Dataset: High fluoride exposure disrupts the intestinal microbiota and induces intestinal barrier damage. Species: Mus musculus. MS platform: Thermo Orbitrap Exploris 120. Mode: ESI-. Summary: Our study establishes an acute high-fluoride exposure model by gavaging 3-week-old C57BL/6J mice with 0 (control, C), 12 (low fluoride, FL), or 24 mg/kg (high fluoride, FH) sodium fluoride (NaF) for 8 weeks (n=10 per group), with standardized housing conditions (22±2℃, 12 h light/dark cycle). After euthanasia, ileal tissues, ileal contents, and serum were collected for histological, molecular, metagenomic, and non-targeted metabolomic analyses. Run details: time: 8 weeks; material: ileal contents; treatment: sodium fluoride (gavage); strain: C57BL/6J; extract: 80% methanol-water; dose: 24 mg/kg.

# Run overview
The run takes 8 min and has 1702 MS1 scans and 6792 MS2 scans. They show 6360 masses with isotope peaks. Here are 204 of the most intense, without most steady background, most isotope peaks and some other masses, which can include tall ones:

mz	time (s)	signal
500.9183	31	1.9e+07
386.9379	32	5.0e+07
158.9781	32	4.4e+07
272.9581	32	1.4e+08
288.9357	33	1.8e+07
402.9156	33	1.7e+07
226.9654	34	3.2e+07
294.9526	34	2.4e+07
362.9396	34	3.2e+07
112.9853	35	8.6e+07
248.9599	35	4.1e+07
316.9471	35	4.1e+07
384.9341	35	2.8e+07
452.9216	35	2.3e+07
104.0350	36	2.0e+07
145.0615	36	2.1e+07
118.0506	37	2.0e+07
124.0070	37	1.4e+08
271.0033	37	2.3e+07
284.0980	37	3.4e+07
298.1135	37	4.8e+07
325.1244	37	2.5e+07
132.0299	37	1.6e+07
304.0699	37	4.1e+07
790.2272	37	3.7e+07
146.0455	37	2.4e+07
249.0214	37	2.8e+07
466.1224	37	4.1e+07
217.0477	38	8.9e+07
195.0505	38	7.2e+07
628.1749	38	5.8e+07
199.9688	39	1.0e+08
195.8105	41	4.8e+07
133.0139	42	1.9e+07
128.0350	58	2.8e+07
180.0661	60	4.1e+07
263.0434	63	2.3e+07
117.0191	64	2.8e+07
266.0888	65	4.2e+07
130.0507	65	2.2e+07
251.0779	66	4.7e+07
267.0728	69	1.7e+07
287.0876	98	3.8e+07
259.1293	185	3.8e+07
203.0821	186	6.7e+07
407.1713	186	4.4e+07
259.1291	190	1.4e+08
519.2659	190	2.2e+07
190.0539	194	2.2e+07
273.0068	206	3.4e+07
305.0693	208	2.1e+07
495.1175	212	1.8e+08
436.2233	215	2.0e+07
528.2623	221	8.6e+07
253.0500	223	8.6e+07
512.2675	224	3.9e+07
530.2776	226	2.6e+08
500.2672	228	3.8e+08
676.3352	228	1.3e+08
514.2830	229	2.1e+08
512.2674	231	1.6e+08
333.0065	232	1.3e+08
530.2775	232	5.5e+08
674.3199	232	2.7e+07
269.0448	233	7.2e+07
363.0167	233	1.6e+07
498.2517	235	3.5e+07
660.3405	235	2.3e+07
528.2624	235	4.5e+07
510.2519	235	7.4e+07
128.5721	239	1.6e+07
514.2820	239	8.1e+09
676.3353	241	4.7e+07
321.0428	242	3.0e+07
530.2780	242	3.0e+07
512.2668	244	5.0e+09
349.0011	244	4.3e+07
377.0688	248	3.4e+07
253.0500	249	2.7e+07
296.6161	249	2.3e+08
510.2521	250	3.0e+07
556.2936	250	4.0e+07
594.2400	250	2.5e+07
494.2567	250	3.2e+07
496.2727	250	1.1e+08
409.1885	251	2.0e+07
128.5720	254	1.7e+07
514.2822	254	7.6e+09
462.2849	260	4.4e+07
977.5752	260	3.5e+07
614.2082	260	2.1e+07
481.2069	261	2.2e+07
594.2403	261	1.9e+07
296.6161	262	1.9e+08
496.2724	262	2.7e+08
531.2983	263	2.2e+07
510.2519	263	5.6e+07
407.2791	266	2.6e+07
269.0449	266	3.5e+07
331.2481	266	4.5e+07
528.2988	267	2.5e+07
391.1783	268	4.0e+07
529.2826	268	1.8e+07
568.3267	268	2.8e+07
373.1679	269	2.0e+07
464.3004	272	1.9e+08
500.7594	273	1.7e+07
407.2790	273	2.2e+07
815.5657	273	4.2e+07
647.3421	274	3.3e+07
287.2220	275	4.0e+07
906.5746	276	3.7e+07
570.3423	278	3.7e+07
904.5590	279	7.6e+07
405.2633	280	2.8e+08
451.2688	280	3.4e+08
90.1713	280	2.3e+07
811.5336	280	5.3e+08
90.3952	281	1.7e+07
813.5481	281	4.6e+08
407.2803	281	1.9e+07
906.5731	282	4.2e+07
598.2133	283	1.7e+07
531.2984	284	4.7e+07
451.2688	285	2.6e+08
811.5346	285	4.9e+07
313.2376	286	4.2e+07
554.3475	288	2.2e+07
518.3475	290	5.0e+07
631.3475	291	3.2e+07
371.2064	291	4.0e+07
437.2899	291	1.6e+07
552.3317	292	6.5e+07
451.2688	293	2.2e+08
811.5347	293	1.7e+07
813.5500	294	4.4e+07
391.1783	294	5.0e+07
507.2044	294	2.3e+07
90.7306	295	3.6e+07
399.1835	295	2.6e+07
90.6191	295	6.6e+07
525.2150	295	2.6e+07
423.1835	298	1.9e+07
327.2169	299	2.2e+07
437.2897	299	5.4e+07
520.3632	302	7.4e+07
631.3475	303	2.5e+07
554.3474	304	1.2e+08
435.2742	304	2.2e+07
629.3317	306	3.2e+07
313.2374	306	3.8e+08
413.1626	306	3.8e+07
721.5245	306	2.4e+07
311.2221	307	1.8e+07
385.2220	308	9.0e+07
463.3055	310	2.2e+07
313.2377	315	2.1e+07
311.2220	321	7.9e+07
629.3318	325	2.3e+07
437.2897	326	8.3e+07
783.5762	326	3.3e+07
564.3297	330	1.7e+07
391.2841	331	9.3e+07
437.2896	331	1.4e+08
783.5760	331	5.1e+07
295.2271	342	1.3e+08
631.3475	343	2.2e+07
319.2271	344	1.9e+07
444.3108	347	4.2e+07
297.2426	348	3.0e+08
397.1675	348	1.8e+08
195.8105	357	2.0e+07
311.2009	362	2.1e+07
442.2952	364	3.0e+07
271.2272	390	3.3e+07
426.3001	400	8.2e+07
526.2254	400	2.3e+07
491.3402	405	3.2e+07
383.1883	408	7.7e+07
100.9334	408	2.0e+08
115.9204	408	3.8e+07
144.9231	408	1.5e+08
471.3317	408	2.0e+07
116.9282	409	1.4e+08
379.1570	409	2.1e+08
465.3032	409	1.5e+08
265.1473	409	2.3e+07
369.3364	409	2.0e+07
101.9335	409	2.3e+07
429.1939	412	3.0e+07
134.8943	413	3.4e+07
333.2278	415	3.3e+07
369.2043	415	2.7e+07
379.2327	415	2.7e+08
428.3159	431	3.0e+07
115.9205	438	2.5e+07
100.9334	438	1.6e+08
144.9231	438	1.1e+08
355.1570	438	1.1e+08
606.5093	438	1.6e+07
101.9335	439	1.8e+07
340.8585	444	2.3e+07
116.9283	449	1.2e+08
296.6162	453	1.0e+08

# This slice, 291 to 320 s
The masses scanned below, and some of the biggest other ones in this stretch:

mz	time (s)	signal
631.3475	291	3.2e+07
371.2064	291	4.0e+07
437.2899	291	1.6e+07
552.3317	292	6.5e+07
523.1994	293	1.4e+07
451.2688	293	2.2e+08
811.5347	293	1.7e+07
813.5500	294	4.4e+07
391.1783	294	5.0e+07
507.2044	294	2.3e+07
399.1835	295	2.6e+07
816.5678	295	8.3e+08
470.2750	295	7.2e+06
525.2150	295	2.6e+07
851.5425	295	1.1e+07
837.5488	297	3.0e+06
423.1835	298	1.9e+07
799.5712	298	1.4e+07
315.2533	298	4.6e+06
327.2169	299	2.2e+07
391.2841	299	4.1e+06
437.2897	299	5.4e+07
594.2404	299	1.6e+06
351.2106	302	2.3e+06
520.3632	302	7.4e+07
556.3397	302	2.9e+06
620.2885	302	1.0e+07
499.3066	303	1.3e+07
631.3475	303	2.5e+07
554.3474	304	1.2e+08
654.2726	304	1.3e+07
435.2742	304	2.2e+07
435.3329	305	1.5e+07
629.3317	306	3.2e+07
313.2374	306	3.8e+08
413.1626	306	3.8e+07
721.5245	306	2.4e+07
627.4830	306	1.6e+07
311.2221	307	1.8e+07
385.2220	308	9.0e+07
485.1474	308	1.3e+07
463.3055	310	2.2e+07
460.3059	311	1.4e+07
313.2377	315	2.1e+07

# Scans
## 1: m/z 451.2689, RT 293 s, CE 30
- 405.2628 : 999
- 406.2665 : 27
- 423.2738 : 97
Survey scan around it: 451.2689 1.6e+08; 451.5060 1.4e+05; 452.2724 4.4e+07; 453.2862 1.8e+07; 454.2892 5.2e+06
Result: The ion is C25H39O7-. Confidence 1.00. Likely class: Steroids and steroid derivatives.
Assigned peaks:
405.2628 C24H37O5- (CH2O2 lost)
423.2738 C24H39O6- (CO lost)

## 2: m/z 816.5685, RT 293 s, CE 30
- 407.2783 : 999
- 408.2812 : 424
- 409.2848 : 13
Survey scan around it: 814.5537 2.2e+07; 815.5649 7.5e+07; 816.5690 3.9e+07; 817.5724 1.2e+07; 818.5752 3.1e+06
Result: The ion is C48H79O10-. What was isolated is the M+1 isotope of that ion. Confidence 0.96.

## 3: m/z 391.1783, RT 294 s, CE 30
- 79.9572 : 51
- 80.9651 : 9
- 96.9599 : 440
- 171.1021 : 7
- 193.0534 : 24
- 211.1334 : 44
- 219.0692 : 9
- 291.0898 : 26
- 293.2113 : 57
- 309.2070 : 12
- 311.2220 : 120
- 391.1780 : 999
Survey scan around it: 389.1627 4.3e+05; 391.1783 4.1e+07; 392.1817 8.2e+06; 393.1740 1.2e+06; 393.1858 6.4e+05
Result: C18H31O7S-; most likely C18H32O7S as [M-H]-. No structure assigned. Confidence 0.93.
Assigned peaks:
96.9599 HO4S-
193.0534 C7H13O4S-
211.1334 C12H19O3-
291.0898 C12H19O6S-
293.2113 C18H29O3- (H2O4S lost)
311.2220 C18H31O4- (SO3 lost)
391.1780 precursor

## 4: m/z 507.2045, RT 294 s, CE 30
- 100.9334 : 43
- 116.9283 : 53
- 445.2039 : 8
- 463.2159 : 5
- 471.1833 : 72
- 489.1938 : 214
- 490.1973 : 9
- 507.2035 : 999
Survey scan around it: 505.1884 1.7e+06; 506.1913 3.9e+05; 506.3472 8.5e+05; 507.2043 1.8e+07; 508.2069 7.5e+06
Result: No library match. Formula candidates: C26H35O8S-, score 0.85. Under C26H35O8S-: peaks explained: 489.1938 C26H33O7S-, 471.1833 C26H31O6S-. Mass differences fit H2O to 489.1938, 2 H2O to 471.1833.

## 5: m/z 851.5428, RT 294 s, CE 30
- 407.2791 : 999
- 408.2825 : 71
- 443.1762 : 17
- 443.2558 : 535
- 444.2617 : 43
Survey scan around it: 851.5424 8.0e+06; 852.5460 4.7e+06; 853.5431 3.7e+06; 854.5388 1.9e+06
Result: The ion is C48H80ClO10-. Another ion of the same compound would help confirm this. Confidence 0.96.
Assigned peaks:
407.2791 C24H39O5-
443.2558 C24H40ClO5-

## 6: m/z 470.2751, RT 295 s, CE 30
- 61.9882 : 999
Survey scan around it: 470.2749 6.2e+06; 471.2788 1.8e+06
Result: Ion formula probably C24H40NO8-. A better scan would help confirm this. Confidence 0.72.

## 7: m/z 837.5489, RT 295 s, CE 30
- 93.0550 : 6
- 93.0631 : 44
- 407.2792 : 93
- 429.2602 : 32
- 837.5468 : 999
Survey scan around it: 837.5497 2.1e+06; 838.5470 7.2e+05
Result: The ion is C48H78NaO10-. Another ion of the same compound would help confirm this. Confidence 0.95.
Assigned peaks:
93.0550 C3H9O3-
407.2792 C24H39O5-
429.2602 C24H38NaO5-
837.5468 precursor

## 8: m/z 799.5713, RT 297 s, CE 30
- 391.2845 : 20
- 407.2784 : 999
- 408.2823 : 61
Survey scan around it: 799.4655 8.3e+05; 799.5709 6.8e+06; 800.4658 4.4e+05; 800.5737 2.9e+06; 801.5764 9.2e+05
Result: Ion formula probably C48H79O9-. Confidence 0.58.
Structure candidates for C48H80O9 [M-H]-, most likely first:
CC(CCC(=O)O)C1CCC(C)C2C(O)CC3CC(OC(=O)CCC(C)C4CCC5C6C(O)CC7CC(O)CCC7(C)C6CC(O)C45C)CCC3(C)C2CC(O)C1: 0.25
none of these: 0.75
Assigned peaks:
407.2784 C24H39O5-

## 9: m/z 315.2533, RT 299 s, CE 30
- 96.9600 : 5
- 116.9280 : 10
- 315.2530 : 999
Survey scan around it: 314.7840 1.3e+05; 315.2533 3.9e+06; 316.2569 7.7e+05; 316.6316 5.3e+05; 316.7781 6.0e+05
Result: Ion formula probably C18H35O4-. A better scan would help confirm this.

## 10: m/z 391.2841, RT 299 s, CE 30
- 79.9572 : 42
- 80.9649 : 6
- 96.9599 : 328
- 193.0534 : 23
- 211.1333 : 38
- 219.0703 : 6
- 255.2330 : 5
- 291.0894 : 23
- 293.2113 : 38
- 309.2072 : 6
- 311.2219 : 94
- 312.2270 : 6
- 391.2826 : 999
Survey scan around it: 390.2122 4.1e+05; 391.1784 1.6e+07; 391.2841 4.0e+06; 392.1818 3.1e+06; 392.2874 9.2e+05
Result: The ion is C24H39O4-. Another ion of the same compound would help confirm this. The spectrum may be mixed.

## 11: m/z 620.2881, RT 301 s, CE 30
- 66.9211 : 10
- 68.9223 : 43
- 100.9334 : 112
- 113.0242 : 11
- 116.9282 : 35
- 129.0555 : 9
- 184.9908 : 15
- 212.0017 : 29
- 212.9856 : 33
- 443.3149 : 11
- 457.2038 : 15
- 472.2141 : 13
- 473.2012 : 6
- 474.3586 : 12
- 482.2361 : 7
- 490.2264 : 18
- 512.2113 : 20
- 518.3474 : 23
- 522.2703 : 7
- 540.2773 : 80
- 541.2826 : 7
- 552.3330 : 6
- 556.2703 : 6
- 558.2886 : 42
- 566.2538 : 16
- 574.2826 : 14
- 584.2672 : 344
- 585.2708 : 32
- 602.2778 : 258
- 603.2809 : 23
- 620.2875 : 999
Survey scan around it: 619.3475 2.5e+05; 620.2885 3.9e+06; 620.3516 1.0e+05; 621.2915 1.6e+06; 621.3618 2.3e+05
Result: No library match. No formula scored well. Mass differences fit H2O to 602.2778, 2 H2O to 584.2672.

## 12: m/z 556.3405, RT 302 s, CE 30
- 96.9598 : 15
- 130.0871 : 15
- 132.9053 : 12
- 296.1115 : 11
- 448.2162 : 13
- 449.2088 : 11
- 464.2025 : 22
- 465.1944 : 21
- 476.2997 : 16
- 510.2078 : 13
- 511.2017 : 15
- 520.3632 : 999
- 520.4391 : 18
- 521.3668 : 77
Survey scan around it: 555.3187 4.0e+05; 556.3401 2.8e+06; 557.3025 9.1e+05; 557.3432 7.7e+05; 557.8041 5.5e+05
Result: Ion formula probably C30H51ClNO6-. Another ion of the same compound would help confirm this. Confidence 0.66.
Assigned peaks:
520.3632 C30H50NO6- (HCl lost)

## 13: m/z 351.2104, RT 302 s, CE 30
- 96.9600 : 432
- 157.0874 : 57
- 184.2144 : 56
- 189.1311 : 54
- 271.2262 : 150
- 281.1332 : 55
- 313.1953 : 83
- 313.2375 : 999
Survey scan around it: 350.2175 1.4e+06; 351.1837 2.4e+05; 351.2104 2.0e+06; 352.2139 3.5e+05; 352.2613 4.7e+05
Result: Ion formula probably C18H34ClO4-. What was isolated is the M+2 isotope of that ion. Confidence 0.65.

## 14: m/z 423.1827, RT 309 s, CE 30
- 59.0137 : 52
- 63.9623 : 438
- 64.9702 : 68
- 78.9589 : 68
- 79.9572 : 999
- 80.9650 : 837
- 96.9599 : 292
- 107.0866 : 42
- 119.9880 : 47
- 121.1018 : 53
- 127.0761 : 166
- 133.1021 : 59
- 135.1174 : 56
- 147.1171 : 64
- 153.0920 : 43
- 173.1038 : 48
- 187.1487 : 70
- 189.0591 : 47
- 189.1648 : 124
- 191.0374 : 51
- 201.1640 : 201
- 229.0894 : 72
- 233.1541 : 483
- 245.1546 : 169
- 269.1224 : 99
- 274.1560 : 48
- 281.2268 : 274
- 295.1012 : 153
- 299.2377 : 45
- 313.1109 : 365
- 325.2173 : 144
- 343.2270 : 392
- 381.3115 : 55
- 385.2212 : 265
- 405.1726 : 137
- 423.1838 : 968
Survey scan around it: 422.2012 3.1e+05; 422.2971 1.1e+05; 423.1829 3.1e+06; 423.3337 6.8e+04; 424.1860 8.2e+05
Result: C22H31O6S-; most likely C22H32O6S as [M-H]-. No structure assigned. Confidence 0.98.
Assigned peaks:
59.0137 C2H3O2-
64.9702 HO2S-
80.9650 HO3S-
96.9599 HO4S-
107.0866 C8H11-
121.1018 C9H13-
127.0761 C7H11O2-
133.1021 C10H13-
135.1174 C10H15-
147.1171 C11H15-
153.0920 C9H13O2-
187.1487 C14H19-
189.0591 C8H13O3S-
189.1648 C14H21-
191.0374 C7H11O4S-
201.1640 C15H21-
229.0894 C11H17O3S-
233.1541 C15H21O2-
245.1546 C16H21O2-
281.2268 C21H29-
295.1012 C15H19O4S-
299.2377 C21H31O-
313.1109 C15H21O5S-
325.2173 C22H29O2- (H2O4S lost)
343.2270 C22H31O3- (SO3 lost)
405.1726 C22H29O5S- (H2O lost)
423.1838 precursor

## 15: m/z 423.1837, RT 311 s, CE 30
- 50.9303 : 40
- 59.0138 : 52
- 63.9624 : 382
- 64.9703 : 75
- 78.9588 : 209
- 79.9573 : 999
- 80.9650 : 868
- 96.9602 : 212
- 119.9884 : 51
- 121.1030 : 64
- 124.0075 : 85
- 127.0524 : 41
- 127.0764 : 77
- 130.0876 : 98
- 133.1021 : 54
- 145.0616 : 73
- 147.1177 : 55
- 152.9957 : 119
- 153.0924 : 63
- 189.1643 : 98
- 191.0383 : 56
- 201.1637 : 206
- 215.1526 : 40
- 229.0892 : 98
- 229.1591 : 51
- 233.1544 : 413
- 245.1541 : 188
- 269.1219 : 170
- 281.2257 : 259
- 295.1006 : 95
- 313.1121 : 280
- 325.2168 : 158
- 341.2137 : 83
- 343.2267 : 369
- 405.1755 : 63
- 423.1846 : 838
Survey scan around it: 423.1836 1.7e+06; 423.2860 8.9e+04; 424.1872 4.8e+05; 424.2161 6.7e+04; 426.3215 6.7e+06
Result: C22H31O6S-; most likely C22H32O6S as [M-H]-. No structure assigned. Confidence 0.98.
Assigned peaks:
59.0138 C2H3O2-
64.9703 HO2S-
80.9650 HO3S-
96.9602 HO4S-
121.1030 C9H13-
127.0764 C7H11O2-
133.1021 C10H13-
147.1177 C11H15-
153.0924 C9H13O2-
189.1643 C14H21-
191.0383 C7H11O4S-
201.1637 C15H21-
229.0892 C11H17O3S-
229.1591 C16H21O-
233.1544 C15H21O2-
245.1541 C16H21O2-
269.1219 C14H21O3S-
295.1006 C15H19O4S-
325.2168 C22H29O2- (H2O4S lost)
343.2267 C22H31O3- (SO3 lost)
423.1846 precursor

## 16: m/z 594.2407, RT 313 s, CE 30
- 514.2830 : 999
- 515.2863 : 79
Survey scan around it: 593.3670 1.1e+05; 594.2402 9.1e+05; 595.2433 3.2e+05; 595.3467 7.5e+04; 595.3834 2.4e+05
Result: C26H44NO10S2-; most likely C26H45NO10S2 as [M-H]-. No structure assigned. Confidence 0.89. Likely class: Steroids and steroid derivatives.
Structure candidates for C26H45NO10S2 [M-H]-, most likely first:
CC(CCC(=O)NCCS(=O)(=O)O)C1CCC2C3C(OS(=O)(=O)O)CC4CC(O)CCC4(C)C3CC(O)C12C: 0.12
CC(CCC(=O)NCCS(=O)(=O)O)C1CCC2C3C(OS(=O)(=O)O)C(O)C4CC(O)CCC4(C)C3CCC12C: 0.10
3-Sulfocholyltaurine, CC(CCC(=O)NCCS(=O)(=O)O)C1CCC2C3C(O)CC4CC(OS(=O)(=O)O)CCC4(C)C3CC(O)C12C: 0.10
none of these: 0.68
Assigned peaks:
514.2830 C26H44NO7S- (SO3 lost)

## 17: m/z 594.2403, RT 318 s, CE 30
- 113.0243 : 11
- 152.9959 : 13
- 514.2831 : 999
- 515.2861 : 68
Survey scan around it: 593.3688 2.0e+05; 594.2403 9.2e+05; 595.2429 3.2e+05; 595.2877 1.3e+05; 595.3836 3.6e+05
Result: C26H44NO10S2-; most likely C26H45NO10S2 as [M-H]-. No structure assigned. Confidence 0.89. Likely class: Steroids and steroid derivatives.
Structure candidates for C26H45NO10S2 [M-H]-, most likely first:
CC(CCC(=O)NCCS(=O)(=O)O)C1CCC2C3C(OS(=O)(=O)O)CC4CC(O)CCC4(C)C3CC(O)C12C: 0.12
CC(CCC(=O)NCCS(=O)(=O)O)C1CCC2C3C(OS(=O)(=O)O)C(O)C4CC(O)CCC4(C)C3CCC12C: 0.10
3-Sulfocholyltaurine, CC(CCC(=O)NCCS(=O)(=O)O)C1CCC2C3C(O)CC4CC(OS(=O)(=O)O)CCC4(C)C3CC(O)C12C: 0.10
none of these: 0.68
Assigned peaks:
514.2831 C26H44NO7S- (SO3 lost)

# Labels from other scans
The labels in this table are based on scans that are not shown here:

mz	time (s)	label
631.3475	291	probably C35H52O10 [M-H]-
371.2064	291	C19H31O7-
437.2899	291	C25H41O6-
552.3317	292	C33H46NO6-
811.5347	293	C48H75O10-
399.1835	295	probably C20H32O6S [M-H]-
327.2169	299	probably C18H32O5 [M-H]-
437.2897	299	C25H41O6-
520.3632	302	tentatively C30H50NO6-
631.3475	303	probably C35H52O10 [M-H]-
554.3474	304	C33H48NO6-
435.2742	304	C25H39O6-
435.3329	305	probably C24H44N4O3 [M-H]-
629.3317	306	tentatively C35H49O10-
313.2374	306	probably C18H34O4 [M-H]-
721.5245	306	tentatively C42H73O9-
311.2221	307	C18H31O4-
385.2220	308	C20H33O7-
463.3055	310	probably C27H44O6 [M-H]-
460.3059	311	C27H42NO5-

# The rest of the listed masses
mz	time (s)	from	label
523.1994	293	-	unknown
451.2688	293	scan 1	C25H39O7-
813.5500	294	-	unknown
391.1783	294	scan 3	probably C18H32O7S [M-H]-
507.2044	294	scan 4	unknown
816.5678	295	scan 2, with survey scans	probably an isotope peak of 815.5642
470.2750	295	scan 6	tentatively C24H40NO8-
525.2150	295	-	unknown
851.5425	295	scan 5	probably C48H80ClO10-
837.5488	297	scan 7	probably C48H78NaO10-
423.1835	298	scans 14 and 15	probably C22H32O6S [M-H]-
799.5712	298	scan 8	tentatively C48H79O9-
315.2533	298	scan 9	tentatively C18H35O4-
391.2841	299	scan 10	probably C24H39O4- (the spectrum may be mixed)
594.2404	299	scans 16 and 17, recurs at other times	probably C26H45NO10S2 [M-H]- (perhaps background, or a peak's tail)
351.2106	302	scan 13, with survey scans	probably an isotope peak of 349.2141
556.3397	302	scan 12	tentatively C30H51ClNO6-
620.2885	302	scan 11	unknown
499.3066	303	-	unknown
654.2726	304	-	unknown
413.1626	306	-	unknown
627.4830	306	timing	probably [2M-H]- of the molecule that gives 313.2374 (C18H34O4)
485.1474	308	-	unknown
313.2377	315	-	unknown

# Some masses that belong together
- At 306 s, 2 masses probably come from one molecule, C18H34O4: 313.2374 [M-H]- and 627.4830 [2M-H]-.